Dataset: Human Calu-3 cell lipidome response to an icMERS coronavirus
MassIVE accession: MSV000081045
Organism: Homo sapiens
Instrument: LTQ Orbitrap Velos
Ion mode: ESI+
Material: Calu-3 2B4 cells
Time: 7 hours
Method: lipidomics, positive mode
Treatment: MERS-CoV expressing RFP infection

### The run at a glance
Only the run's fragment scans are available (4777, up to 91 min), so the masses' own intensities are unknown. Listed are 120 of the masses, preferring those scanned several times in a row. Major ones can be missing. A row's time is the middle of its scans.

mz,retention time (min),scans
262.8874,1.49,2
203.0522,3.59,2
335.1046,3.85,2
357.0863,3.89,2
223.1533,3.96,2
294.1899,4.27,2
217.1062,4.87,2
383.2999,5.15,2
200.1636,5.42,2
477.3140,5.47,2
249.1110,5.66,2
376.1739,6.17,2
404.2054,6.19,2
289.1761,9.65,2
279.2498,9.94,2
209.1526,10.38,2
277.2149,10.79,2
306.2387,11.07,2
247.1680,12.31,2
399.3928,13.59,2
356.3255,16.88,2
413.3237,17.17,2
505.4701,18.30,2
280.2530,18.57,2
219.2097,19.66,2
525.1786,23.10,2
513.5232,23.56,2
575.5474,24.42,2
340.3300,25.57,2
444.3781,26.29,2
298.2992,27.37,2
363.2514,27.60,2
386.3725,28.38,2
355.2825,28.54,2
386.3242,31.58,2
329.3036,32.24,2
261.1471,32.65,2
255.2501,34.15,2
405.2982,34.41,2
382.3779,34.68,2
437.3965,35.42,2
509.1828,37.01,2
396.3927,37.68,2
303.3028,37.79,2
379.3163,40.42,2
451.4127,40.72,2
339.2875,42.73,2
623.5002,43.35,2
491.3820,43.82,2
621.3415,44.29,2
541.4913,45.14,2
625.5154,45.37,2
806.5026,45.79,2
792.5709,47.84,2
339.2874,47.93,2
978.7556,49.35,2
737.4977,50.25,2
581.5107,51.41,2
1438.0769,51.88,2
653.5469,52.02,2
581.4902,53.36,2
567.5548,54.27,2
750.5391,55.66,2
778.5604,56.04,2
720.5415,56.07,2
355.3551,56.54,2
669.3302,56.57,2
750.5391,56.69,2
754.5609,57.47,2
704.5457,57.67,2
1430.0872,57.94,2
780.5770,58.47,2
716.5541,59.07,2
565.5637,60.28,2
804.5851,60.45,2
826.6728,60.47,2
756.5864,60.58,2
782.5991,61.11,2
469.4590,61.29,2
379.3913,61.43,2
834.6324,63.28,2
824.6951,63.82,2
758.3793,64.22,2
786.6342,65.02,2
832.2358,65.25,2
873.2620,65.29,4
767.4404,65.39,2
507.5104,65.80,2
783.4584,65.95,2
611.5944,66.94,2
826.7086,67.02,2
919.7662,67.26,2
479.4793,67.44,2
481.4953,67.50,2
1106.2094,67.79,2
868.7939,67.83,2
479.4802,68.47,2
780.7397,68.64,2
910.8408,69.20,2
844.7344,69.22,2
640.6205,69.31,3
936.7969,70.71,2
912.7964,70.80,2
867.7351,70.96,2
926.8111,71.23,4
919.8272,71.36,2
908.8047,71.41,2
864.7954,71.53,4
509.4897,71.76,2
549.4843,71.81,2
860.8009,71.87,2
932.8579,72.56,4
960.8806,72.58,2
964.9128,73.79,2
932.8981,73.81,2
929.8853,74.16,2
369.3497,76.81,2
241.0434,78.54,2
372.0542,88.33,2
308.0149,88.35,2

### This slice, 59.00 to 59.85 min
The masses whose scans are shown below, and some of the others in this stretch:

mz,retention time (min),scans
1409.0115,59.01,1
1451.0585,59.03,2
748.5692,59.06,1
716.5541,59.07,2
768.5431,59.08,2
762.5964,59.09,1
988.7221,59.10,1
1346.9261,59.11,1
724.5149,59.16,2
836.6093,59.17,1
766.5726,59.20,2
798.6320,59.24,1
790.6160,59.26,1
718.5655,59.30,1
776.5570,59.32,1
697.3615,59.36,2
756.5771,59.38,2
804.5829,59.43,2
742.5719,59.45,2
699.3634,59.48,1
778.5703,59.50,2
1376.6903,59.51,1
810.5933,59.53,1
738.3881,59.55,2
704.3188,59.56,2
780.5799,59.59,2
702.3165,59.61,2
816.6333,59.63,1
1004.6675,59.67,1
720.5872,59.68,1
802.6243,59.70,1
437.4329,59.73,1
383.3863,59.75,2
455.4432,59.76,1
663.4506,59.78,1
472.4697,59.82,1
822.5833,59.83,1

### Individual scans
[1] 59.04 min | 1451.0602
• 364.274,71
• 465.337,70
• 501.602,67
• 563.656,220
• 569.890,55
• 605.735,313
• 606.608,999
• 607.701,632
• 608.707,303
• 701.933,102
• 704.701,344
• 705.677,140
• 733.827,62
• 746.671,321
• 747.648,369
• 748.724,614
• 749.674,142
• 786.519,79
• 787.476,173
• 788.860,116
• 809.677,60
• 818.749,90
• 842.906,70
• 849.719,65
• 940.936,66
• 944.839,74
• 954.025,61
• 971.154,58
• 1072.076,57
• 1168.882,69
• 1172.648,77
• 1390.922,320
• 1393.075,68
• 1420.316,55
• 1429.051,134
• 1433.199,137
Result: Best ion formula, uncertain: C79H154NO17P2+. Some main peaks are unassigned, so the spectrum may be mixed.

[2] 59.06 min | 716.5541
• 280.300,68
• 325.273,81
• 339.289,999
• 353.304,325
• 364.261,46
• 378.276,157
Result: Likely formula C40H78NO7P ([M+H]+, ion C40H79NO7P+). Class: Glycerophospholipids.
Assigned peaks:
  280.300 = C19H38N+
  325.273 = C20H37O3+
  339.289 = C21H39O3+
  353.304 = C22H41O3+
  364.261 = C18H39NO4P+
  378.276 = C19H41NO4P+

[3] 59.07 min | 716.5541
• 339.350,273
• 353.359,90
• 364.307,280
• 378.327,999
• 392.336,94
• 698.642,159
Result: Best ion formula, uncertain: C40H79NO7P+. A better scan would help confirm this.

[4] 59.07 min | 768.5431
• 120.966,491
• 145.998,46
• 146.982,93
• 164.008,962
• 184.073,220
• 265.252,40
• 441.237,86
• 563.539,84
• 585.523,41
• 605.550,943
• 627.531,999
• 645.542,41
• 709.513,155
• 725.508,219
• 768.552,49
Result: The ion is C41H80NNaO8P+. Class: Glycerophospholipids.
Assigned peaks:
  145.998 = C2H6NNaO3P+
  146.982 = C2H5NaO4P+
  164.008 = C2H8NNaO4P+
  265.252 = C18H33O+
  441.237 = C21H39NaO6P+
  563.539 = C37H71O3+
  605.550 = C39H73O4+
  627.531 = C39H72NaO4+
  645.542 = C39H74NaO5+
  725.508 = C39H75NaO8P+ (C2H5N lost)
  768.552 = precursor

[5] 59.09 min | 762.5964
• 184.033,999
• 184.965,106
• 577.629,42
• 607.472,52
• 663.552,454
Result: Best ion formula, uncertain: C42H85NO8P+.

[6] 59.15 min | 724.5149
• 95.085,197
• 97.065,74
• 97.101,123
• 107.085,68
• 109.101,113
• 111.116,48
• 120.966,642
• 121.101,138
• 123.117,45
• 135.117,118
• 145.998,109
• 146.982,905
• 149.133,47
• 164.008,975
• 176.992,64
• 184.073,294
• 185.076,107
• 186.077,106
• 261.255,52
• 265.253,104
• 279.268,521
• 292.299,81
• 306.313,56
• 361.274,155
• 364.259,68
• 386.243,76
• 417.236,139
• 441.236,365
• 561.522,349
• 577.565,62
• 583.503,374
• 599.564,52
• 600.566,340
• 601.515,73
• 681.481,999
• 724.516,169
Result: Small ions: 135.117 C10H15+, 121.101 C9H13+, 109.101 C8H13+, 107.085 C8H11+, 97.101 C7H13+, 97.065 C6H9O+, 95.085 C7H11+.

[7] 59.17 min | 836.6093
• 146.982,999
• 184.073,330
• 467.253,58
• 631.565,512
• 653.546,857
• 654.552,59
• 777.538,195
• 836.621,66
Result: Likely formula C46H88NO8P ([M+Na]+, ion C46H88NNaO8P+). Class: Glycerophospholipids. A better scan would help confirm this.
Assigned peaks:
  146.982 = C2H5NaO4P+
  467.253 = C23H41NaO6P+
  777.538 = C43H79NaO8P+ (C3H9N lost)
  836.621 = precursor

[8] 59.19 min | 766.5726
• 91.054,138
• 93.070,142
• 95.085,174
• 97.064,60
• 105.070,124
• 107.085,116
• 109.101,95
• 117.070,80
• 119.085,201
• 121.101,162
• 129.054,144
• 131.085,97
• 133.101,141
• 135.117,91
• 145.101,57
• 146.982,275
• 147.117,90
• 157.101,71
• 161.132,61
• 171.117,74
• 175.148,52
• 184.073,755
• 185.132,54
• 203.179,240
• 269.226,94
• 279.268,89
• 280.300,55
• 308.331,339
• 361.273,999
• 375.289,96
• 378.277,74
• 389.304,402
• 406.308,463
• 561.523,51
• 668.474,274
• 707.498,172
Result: The ion is C44H81NO7P+.
Assigned peaks:
  91.054 = C7H7+
  93.070 = C7H9+
  95.085 = C7H11+
  97.064 = C6H9O+
  105.070 = C8H9+
  107.085 = C8H11+
  109.101 = C8H13+
  117.070 = C9H9+
  119.085 = C9H11+
  121.101 = C9H13+
  129.054 = C6H9O3+
  131.085 = C10H11+
  133.101 = C10H13+
  135.117 = C10H15+
  145.101 = C11H13+
  147.117 = C11H15+
  157.101 = C12H13+
  161.132 = C12H17+
  171.117 = C13H15+
  175.148 = C13H19+
  184.073 = C5H15NO4P+
  185.132 = C14H17+
  203.179 = C15H23+
  269.226 = C20H29+
  279.268 = C19H35O+
  280.300 = C19H38N+
  308.331 = C21H42N+
  361.273 = C23H37O3+
  375.289 = C24H39O3+
  378.277 = C19H41NO4P+
  389.304 = C25H41O3+
  406.308 = C21H45NO4P+
  561.523 = C37H69O3+
  668.474 = C38H69O7P+•
  707.498 = C41H72O7P+ (C3H9N lost)

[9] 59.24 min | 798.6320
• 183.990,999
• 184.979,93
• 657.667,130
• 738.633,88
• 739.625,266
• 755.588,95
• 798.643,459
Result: The ion is C46H89NO7P+. A better scan would help confirm this.

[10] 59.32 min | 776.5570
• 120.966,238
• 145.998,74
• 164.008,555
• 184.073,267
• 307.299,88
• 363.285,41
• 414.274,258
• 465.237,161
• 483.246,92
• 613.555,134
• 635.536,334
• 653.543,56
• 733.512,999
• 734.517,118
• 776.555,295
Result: Best ion formula, uncertain: C45H79NO7P+. A better scan would help confirm this.

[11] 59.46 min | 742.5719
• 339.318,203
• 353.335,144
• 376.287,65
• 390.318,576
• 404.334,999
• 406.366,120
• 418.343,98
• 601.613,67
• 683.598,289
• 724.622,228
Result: Best ion formula, uncertain: C42H81NO7P+. A better scan would help confirm this.

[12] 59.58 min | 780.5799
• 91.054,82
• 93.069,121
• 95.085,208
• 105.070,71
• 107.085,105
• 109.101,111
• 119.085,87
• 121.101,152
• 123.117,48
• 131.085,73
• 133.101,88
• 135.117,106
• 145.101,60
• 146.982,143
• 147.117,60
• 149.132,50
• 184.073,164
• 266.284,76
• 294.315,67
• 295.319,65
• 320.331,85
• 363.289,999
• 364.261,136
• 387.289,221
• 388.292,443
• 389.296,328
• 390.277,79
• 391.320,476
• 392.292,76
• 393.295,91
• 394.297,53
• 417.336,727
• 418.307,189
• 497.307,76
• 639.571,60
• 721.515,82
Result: Small ions: 147.117 C11H15+, 145.101 C11H13+, 135.117 C10H15+, 133.101 C10H13+, 131.085 C10H11+, 121.101 C9H13+, 119.085 C9H11+, 109.101 C8H13+, 107.085 C8H11+, 105.070 C8H9+, 95.085 C7H11+, 93.069 C7H9+, 91.054 C7H7+.

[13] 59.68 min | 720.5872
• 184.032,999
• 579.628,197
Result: Best ion formula, uncertain: C40H83NO7P+. A better scan would help confirm this.

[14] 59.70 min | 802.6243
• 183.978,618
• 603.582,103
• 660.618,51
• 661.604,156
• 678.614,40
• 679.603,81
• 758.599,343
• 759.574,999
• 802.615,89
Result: Best ion formula, uncertain: C45H89NO8P+. A better scan would help confirm this.
Assigned peaks:
  603.582 = C37H80O3P+
  678.614 = C39H85NO5P+

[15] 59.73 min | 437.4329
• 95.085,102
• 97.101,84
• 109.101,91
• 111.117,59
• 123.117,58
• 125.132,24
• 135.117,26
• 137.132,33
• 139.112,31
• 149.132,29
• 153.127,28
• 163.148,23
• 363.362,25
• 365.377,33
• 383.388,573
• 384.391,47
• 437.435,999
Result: Best ion formula, uncertain: C29H57O2+. Another ion of the same compound would help confirm this.
Assigned peaks:
  95.085 = C7H11+
  97.101 = C7H13+
  109.101 = C8H13+
  111.117 = C8H15+
  123.117 = C9H15+
  125.132 = C9H17+
  135.117 = C10H15+
  137.132 = C10H17+
  139.112 = C9H15O+
  149.132 = C11H17+
  153.127 = C10H17O+
  163.148 = C12H19+
  363.362 = C25H47O+ (C4H10O lost)
  365.377 = C25H49O+ (C4H8O lost)
  383.388 = C25H51O2+ (C4H6 lost)
  437.435 = precursor

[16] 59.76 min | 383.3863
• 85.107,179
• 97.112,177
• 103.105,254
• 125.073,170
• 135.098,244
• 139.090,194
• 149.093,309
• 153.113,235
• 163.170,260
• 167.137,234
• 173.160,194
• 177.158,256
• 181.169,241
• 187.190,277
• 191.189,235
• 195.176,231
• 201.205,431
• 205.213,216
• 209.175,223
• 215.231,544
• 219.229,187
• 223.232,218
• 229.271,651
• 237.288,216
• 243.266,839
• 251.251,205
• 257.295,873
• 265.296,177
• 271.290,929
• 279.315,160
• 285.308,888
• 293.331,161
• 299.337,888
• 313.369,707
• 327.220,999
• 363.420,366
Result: Best ion formula, uncertain: C25H51O2+. A better scan would help confirm this. Some main peaks are unassigned, so the spectrum may be mixed.

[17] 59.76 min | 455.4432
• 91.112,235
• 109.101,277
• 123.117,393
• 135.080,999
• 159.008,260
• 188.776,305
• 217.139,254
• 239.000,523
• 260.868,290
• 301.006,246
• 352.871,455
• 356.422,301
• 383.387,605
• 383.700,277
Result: Best ion formula, uncertain: C29H59O3+.

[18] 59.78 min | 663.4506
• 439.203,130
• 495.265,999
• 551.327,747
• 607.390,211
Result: [M+H]+ of C42H63O4P; probably Tris(2,4-di-tert-butylphenyl)phosphate, CC(C)(C)c1ccc(OP(=O)(Oc2ccc(C(C)(C)C)cc2C(C)(C)C)Oc2ccc(C(C)(C)C)cc2C(C)(C)C)c(C(C)(C)C)c1 or a near isomer. Class: Organic phosphoric acids and derivatives.
Ranked candidates for C42H63O4P [M+H]+:
  Tris(2,4-di-tert-butylphenyl)phosphate, CC(C)(C)c1ccc(OP(=O)(Oc2ccc(C(C)(C)C)cc2C(C)(C)C)Oc2ccc(C(C)(C)C)cc2C(C)(C)C)c(C(C)(C)C)c1: 0.40
  tris(3,5-ditert-butylphenyl) phosphate, CC(C)(C)c1cc(OP(=O)(Oc2cc(C(C)(C)C)cc(C(C)(C)C)c2)Oc2cc(C(C)(C)C)cc(C(C)(C)C)c2)cc(C(C)(C)C)c1: 0.04
  none of these: 0.56
Assigned peaks:
  439.203 = C26H32O4P+
  495.265 = C30H40O4P+
  551.327 = C34H48O4P+
  607.390 = C38H56O4P+ (C4H8 lost)

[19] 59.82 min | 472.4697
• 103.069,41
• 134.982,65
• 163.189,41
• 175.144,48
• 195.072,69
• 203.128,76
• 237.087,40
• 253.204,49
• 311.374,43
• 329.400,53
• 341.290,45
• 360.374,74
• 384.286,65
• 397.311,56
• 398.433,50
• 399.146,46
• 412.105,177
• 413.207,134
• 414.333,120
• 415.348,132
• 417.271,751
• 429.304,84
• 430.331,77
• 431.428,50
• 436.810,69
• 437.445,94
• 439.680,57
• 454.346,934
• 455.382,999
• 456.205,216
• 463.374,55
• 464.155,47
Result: Best ion formula, uncertain: C29H62NO3+. A better scan would help confirm this. Some main peaks are unassigned, so the spectrum may be mixed.

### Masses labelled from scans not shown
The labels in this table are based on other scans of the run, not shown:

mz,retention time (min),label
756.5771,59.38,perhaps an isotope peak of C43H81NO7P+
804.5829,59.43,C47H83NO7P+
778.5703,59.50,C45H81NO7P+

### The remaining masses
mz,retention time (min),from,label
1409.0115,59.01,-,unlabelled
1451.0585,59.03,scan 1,tentatively C79H154NO17P2+ (the spectrum may be mixed)
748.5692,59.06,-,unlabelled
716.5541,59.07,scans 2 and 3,probably C40H78NO7P [M+H]+
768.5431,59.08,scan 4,C41H80NNaO8P+
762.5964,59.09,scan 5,tentatively C42H85NO8P+
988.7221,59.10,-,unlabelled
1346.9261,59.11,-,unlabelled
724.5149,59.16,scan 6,unlabelled
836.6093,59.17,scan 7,probably C46H88NO8P [M+Na]+
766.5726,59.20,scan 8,C44H81NO7P+
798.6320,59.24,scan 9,probably C46H89NO7P+
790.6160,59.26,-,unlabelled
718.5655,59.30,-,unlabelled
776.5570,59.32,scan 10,tentatively C45H79NO7P+
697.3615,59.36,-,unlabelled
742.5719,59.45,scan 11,tentatively C42H81NO7P+
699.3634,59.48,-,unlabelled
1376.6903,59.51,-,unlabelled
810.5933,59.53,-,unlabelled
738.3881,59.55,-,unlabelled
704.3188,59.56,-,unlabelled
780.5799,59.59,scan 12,unlabelled
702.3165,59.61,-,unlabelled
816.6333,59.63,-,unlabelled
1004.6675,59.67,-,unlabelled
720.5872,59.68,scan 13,tentatively C40H83NO7P+
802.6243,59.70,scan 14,tentatively C45H89NO8P+
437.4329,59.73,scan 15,tentatively C29H57O2+
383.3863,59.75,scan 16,tentatively C25H51O2+ (the spectrum may be mixed)
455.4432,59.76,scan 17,tentatively C29H59O3+
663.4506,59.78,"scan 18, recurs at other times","likely Tris(2,4-di-tert-butylphenyl)phosphate or an isomer, C42H63O4P [M+H]+, usually a lab contaminant (perhaps background, or a peak's tail)"
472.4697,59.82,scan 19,tentatively C29H62NO3+ (the spectrum may be mixed)
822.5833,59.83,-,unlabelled